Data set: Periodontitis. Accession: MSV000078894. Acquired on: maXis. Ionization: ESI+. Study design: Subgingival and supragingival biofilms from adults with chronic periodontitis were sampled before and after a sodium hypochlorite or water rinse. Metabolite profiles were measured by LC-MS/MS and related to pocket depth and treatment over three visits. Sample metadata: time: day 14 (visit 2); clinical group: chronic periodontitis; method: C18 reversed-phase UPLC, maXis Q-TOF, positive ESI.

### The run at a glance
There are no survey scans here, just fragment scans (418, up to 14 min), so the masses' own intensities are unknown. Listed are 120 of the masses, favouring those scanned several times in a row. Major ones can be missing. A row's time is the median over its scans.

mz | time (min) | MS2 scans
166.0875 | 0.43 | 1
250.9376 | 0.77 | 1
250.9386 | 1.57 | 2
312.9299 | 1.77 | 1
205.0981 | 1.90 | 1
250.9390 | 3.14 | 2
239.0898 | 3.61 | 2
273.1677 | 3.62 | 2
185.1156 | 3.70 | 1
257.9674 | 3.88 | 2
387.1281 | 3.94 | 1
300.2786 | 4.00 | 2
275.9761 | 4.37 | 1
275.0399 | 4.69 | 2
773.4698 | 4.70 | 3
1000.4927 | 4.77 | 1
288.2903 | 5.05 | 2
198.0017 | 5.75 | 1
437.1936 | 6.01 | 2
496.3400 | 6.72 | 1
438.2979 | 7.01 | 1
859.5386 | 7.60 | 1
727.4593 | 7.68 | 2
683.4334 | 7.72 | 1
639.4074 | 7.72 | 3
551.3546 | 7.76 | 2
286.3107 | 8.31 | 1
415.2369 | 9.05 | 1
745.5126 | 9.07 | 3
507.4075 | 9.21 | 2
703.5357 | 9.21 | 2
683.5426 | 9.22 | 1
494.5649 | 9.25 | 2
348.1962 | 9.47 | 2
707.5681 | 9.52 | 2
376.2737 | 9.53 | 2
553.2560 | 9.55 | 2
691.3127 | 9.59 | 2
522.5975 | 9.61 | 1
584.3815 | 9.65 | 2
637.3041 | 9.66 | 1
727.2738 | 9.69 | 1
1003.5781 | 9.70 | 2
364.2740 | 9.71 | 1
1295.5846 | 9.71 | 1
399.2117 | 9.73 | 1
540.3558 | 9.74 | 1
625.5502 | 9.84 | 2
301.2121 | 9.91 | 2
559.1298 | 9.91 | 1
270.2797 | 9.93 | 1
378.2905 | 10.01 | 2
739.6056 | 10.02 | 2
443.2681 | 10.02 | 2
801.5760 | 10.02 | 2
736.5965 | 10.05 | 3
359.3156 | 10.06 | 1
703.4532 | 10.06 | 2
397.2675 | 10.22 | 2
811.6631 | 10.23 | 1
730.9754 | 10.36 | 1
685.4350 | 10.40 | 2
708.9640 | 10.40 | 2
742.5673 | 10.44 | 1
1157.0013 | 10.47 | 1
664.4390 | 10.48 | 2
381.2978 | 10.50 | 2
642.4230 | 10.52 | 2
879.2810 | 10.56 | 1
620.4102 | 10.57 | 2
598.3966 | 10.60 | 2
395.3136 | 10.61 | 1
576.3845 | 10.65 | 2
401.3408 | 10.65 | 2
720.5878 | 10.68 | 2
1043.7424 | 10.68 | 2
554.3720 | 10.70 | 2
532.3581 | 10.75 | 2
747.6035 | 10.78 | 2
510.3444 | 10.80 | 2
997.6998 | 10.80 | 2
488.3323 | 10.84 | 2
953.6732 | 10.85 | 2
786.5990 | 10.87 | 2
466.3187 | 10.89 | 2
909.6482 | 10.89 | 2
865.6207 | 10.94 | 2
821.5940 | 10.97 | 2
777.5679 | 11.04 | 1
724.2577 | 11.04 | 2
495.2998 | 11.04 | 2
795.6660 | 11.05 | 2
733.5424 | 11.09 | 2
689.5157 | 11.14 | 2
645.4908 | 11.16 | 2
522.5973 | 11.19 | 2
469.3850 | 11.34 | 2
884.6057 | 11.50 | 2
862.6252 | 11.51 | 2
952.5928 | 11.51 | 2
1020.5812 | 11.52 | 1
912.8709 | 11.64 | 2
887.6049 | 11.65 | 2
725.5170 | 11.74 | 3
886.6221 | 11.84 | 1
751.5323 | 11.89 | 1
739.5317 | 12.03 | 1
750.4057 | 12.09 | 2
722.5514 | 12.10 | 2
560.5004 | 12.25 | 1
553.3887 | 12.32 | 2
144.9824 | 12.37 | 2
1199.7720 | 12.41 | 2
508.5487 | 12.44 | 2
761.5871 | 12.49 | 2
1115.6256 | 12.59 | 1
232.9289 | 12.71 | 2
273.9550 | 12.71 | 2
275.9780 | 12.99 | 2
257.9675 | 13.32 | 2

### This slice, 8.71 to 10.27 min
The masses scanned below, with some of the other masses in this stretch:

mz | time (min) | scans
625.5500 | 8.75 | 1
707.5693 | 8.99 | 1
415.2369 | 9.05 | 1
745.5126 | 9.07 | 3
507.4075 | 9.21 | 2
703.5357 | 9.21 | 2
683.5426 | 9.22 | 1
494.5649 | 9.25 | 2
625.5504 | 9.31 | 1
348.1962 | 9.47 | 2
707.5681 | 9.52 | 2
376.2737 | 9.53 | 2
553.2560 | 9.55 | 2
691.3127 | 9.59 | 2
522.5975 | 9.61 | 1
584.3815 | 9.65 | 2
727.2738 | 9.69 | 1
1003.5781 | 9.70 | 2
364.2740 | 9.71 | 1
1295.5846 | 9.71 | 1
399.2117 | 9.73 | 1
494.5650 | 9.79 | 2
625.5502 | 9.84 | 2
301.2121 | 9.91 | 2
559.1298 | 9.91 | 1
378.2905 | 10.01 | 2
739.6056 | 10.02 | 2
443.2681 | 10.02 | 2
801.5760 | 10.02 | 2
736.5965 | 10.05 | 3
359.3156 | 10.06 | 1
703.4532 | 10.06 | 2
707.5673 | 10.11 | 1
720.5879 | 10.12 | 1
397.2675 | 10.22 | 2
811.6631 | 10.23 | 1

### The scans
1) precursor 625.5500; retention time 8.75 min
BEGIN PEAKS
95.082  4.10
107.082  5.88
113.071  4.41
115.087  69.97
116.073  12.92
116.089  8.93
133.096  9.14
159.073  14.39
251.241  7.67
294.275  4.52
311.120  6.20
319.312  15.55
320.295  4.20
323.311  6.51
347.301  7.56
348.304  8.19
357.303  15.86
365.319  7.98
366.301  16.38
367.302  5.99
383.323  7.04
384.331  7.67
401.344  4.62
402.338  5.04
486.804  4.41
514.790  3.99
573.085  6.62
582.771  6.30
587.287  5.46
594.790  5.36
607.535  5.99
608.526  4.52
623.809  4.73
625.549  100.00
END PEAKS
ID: [M+H]+ of C37H72N2O5; probably NAOrn 15:0/17:0, CCCCCCCCCCCCCCC(=O)OC(CCCCCCCC)CCCCCCCC(=O)NC(CCCN)C(=O)O or a near isomer. (p = 0.75).
Candidates for C37H72N2O5 [M+H]+, with the chance of each:
  NAOrn 15:0/17:0, CCCCCCCCCCCCCCC(=O)OC(CCCCCCCC)CCCCCCCC(=O)NC(CCCN)C(=O)O, p=0.09
  Ornithine-containing lipid, CC(C)CCCCCCCCCCCC(=O)OC(CCCCCCCCCCCC(C)C)CC(=O)NC(CCCN)C(=O)O, p=0.09
  5-amino-2-(9-decanoyloxydocosanoylamino)pentanoic acid, CCCCCCCCCCCCCC(CCCCCCCC(=O)NC(CCCN)C(=O)O)OC(=O)CCCCCCCCC, p=0.06
  CCCCCCCCCCCCCCCC(=O)OC(CCCCCCCC)CCCCCCC(=O)NC(CCCN)C(=O)O, p=0.05
  5-amino-2-(9-undecanoyloxyhenicosanoylamino)pentanoic acid, CCCCCCCCCCCCC(CCCCCCCC(=O)NC(CCCN)C(=O)O)OC(=O)CCCCCCCCCC, p=0.05
  something else, p=0.66
Fragment ions:
  107.082: C3H11N2O2+
  113.071: C5H9N2O+
  115.087: C5H11N2O+
  133.096: C5H13N2O2+
  319.312: C21H39N2+
  320.295: C21H38NO+
  357.303: C21H41O4+
  365.319: C22H41N2O2+
  366.301: C22H40NO3+
  608.526: C37H70NO5+ (NH3 lost)
  625.549: C37H73N2O5+ precursor

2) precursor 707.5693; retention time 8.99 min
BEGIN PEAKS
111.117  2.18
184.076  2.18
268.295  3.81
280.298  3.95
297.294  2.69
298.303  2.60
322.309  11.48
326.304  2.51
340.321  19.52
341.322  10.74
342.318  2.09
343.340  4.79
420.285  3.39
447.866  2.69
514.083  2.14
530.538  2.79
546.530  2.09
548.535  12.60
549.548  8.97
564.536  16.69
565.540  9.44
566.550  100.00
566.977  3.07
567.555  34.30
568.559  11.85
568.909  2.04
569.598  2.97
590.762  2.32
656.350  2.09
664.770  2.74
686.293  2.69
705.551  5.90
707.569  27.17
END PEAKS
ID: [M+H]+ of PE-Cer 36:0;O3, C38H79N2O7P. (p = 0.92).
Fragment ions:
  322.309: C21H40NO+
  340.321: C21H42NO2+
  341.322: C25H41+
  343.340: C25H43+
  564.536: C36H70NO3+
  566.550: C36H72NO3+
  707.569: C38H80N2O7P+ precursor

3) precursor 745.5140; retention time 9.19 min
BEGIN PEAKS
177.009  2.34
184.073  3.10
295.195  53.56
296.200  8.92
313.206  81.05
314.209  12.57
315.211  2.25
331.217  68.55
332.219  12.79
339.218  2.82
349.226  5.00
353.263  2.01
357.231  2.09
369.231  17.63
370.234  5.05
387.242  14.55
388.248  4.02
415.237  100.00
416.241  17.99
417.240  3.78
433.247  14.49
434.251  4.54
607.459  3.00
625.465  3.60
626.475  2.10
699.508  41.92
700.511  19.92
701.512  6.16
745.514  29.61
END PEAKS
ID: Losses from the precursor: CH2O2 to 699.508. Tentative formulas, best first: C46H69N2O6+ 0.14.

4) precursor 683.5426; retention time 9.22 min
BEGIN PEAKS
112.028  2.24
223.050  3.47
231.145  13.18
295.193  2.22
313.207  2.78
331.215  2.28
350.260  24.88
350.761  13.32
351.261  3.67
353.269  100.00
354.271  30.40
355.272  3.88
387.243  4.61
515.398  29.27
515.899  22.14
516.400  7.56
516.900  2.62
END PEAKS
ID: Composition C38H76NaO8+; not identified further. (p = 0.99)

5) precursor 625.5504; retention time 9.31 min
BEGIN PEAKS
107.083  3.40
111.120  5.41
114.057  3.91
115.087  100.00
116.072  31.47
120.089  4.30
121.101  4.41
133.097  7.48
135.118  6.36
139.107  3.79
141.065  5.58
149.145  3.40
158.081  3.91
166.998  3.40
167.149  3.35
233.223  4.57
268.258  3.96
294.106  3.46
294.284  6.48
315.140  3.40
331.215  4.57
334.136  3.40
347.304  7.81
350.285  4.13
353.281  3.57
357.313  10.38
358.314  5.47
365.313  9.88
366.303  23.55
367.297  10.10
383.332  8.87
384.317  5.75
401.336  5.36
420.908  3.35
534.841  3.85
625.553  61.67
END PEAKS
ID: [M+H]+ of C37H72N2O5; a weak lead is 5-amino-2-(9-tridecanoyloxynonadecanoylamino)pentanoic acid, CCCCCCCCCCCCC(=O)OC(CCCCCCCCCC)CCCCCCCC(=O)NC(CCCN)C(=O)O or something close to it. (p = 0.51). Likely class: Carboxylic acids and derivatives.
Fragment ions:
  115.087: C5H11N2O+
  116.072: C5H10NO2+
  121.101: C9H13+
  133.097: C5H13N2O2+
  135.118: C10H15+
  141.065: C6H9N2O2+
  233.223: C12H29N2O2+
  357.313: C20H41N2O3+
  365.313: C22H41N2O2+
  366.303: C22H40NO3+
  367.297: C21H39N2O3+
  383.332: C22H43N2O3+
  401.336: C22H45N2O4+
  625.553: C37H73N2O5+ precursor

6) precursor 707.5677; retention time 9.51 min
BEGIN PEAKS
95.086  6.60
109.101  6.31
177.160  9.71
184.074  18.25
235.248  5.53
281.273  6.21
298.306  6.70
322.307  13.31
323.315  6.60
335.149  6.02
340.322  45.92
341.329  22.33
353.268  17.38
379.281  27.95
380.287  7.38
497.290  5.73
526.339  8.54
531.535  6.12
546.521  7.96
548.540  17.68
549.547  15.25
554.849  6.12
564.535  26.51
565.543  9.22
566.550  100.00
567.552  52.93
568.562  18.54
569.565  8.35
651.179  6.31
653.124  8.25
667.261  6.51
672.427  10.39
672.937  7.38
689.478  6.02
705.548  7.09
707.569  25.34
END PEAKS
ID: Composition C38H80N2O7P+; not identified further. (p = 0.96).
Fragment ions:
  95.086: C7H11+
  109.101: C8H13+
  177.160: C8H21N2O2+
  184.074: C5H15NO4P+
  322.307: C21H40NO+
  340.322: C21H42NO2+
  548.540: C36H70NO2+
  564.535: C36H70NO3+
  566.550: C36H72NO3+
  707.569: C38H80N2O7P+ precursor

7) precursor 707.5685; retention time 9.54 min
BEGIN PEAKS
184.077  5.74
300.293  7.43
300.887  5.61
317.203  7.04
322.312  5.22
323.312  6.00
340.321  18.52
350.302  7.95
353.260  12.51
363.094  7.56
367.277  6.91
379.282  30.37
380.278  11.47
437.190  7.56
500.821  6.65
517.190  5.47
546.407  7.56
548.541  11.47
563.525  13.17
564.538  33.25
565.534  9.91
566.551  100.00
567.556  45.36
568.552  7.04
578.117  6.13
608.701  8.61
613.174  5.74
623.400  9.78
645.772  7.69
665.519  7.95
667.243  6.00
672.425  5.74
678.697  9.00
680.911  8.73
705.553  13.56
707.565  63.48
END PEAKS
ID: Composition C38H80N2O7P+; not identified further. (p = 0.94). Likely class: Organic phosphoric acids and derivatives. This scan alone may not settle the call.
Fragment ions:
  184.077: C12H10NO+
  300.293: C18H38NO2+
  322.312: C21H40NO+
  340.321: C21H42NO2+
  350.302: C22H40NO2+
  380.278: C22H38NO4+
  548.541: C36H70NO2+
  563.525: C32H72N2O3P+
  564.538: C36H70NO3+
  565.534: C35H69N2O3+
  566.551: C36H72NO3+
  665.519: C35H74N2O7P+ (C3H6 lost)
  707.565: C38H80N2O7P+ precursor

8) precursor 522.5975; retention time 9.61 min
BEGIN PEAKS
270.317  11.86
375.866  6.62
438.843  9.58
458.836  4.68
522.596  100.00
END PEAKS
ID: Composition C36H76N+; not identified further.

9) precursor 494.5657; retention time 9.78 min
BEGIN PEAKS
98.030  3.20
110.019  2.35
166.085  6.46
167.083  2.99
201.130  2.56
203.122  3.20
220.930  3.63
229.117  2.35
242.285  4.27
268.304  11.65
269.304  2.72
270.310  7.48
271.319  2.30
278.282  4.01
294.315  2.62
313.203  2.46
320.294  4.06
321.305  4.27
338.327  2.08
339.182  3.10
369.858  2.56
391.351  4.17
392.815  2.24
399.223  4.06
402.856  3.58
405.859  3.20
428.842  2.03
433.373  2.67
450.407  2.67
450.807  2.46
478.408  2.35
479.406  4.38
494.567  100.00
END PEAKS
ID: Ion formula probably C34H72N+.

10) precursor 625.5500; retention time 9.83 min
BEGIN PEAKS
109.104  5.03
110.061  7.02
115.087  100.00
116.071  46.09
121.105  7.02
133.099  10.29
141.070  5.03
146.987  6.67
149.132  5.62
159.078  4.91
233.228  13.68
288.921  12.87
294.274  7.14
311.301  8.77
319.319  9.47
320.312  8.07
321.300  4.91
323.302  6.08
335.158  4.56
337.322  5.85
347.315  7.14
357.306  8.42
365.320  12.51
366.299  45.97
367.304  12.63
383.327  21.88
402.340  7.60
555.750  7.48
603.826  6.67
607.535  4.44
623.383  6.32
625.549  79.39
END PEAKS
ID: Ion C37H73N2O5+, likely [M+H]+ of C37H72N2O5; structure open. (p = 0.96).
Candidates for C37H72N2O5 [M+H]+, with the chance of each:
  Ornithine-containing lipid, CC(C)CCCCCCCCCCCC(=O)OC(CCCCCCCCCCCC(C)C)CC(=O)NC(CCCN)C(=O)O, p=0.09
  NAOrn 15:0/17:0, CCCCCCCCCCCCCCC(=O)OC(CCCCCCCC)CCCCCCCC(=O)NC(CCCN)C(=O)O, p=0.08
  5-amino-2-(9-undecanoyloxyhenicosanoylamino)pentanoic acid, CCCCCCCCCCCCC(CCCCCCCC(=O)NC(CCCN)C(=O)O)OC(=O)CCCCCCCCCC, p=0.07
  5-amino-2-(9-decanoyloxydocosanoylamino)pentanoic acid, CCCCCCCCCCCCCC(CCCCCCCC(=O)NC(CCCN)C(=O)O)OC(=O)CCCCCCCCC, p=0.06
  5-amino-2-(9-dodecanoyloxyicosanoylamino)pentanoic acid, CCCCCCCCCCCC(=O)OC(CCCCCCCCCCC)CCCCCCCC(=O)NC(CCCN)C(=O)O, p=0.05
  something else, p=0.65
Fragment ions:
  110.061: C6H8NO+
  115.087: C5H11N2O+
  116.071: C5H10NO2+
  133.099: C5H13N2O2+
  141.070: C11H9+
  149.132: C11H17+
  159.078: C6H11N2O3+
  233.228: C17H29+
  337.322: C21H41N2O+
  347.315: C20H43O4+
  365.320: C22H41N2O2+
  366.299: C22H40NO3+
  383.327: C22H43N2O3+
  625.549: C37H73N2O5+ precursor

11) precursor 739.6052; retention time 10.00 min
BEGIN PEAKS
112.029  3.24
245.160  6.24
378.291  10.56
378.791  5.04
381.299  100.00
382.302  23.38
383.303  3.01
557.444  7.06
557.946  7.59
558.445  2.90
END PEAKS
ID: Composition C42H84NaO8+; not identified further. (p = 0.97)

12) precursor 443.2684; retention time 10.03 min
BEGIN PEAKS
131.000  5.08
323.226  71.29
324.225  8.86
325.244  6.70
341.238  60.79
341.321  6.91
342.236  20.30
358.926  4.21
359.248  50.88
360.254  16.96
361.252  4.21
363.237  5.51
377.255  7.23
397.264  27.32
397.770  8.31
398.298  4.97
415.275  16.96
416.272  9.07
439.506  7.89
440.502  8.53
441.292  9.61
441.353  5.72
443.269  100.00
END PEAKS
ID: Losses from the precursor: CO to 415.275, CH2O2 to 397.264. Tentative formulas, best first: C21H39N4O4S+ 0.08.

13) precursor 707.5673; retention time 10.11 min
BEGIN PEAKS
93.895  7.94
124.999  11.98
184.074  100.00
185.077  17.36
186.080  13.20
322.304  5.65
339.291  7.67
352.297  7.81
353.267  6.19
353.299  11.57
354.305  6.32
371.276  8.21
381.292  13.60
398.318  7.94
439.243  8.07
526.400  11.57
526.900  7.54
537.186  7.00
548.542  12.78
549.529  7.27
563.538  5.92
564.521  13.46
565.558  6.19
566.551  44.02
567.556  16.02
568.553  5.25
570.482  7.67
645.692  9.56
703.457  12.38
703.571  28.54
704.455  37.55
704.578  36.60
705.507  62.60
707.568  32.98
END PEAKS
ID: Ion formula probably C38H80N2O7P+. This scan alone may not settle the call. (p = 0.86).
Fragment ions:
  548.542: C36H70NO2+
  566.551: C36H72NO3+
  707.568: C38H80N2O7P+ precursor

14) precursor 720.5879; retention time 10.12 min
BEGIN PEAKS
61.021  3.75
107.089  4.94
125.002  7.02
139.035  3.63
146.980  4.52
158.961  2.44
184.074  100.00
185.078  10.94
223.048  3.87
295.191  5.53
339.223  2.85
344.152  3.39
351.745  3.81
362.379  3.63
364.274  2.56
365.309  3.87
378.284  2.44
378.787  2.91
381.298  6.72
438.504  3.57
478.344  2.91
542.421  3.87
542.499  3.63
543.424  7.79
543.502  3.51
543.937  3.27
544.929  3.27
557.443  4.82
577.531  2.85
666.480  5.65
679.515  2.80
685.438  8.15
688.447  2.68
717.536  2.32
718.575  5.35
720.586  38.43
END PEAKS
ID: Ion C40H83NO7P+, likely [M+H]+ of C40H82NO7P; structure open. (p = 0.93).
Fragment ions:
  184.074: C5H15NO4P+
  295.191: C17H27O4+
  381.298: C23H41O4+
  720.586: C40H83NO7P+ precursor

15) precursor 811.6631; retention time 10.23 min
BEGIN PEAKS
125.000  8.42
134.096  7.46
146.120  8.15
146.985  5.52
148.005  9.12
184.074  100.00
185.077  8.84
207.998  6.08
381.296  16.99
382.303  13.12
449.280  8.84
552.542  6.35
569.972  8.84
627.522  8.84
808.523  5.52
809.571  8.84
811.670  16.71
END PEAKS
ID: Ion C47H92N2O6P+, likely [M+H]+ of C47H91N2O6P; structure open. (p = 1.00). Likely class: Sphingolipids.
Fragment ions:
  134.096: C9H12N+
  146.985: C4H4O4P+
  449.280: C21H42N2O6P+
  627.522: C36H72N2O4P+
  811.670: C47H92N2O6P+ precursor

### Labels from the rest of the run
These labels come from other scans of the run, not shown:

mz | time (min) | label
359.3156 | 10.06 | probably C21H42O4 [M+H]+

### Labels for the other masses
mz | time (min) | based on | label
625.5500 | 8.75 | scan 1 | likely NAOrn 15:0/17:0 or an isomer, C37H72N2O5 [M+H]+
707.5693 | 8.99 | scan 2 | PE-Cer 36:0;O3, C38H79N2O7P [M+H]+
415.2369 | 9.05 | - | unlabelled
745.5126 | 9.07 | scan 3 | unlabelled
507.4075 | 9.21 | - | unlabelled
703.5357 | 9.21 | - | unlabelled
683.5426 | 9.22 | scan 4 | C38H76NaO8+
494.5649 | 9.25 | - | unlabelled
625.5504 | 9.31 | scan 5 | tentatively 5-amino-2-(9-tridecanoyloxynonadecanoylamino)pentanoic acid or an isomer, C37H72N2O5 [M+H]+
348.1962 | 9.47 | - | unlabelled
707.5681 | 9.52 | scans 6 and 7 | C38H80N2O7P+
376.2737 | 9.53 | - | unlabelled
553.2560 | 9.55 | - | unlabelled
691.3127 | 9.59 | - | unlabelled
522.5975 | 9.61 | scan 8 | probably C36H76N+
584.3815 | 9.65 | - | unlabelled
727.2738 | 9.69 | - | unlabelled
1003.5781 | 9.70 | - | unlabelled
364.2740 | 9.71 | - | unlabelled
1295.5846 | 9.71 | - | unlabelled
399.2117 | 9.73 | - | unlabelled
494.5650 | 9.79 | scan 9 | tentatively C34H72N+
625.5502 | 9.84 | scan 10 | probably C37H72N2O5 [M+H]+
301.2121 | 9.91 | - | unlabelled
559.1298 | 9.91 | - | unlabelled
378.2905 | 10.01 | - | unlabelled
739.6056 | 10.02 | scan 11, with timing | probably [2M+Na]+ of the molecule that gives 359.3156 (C21H42O4)
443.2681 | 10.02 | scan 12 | unlabelled
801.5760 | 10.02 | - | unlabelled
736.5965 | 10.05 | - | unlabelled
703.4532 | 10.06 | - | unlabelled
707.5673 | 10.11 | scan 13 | tentatively C38H80N2O7P+
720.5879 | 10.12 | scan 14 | probably C40H82NO7P [M+H]+
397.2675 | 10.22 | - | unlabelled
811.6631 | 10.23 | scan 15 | probably C47H91N2O6P [M+H]+

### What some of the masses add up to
- At 10.06 min, 2 masses probably come from one molecule, C21H42O4: 359.3156 [M+H]+ and 739.6056 [2M+Na]+.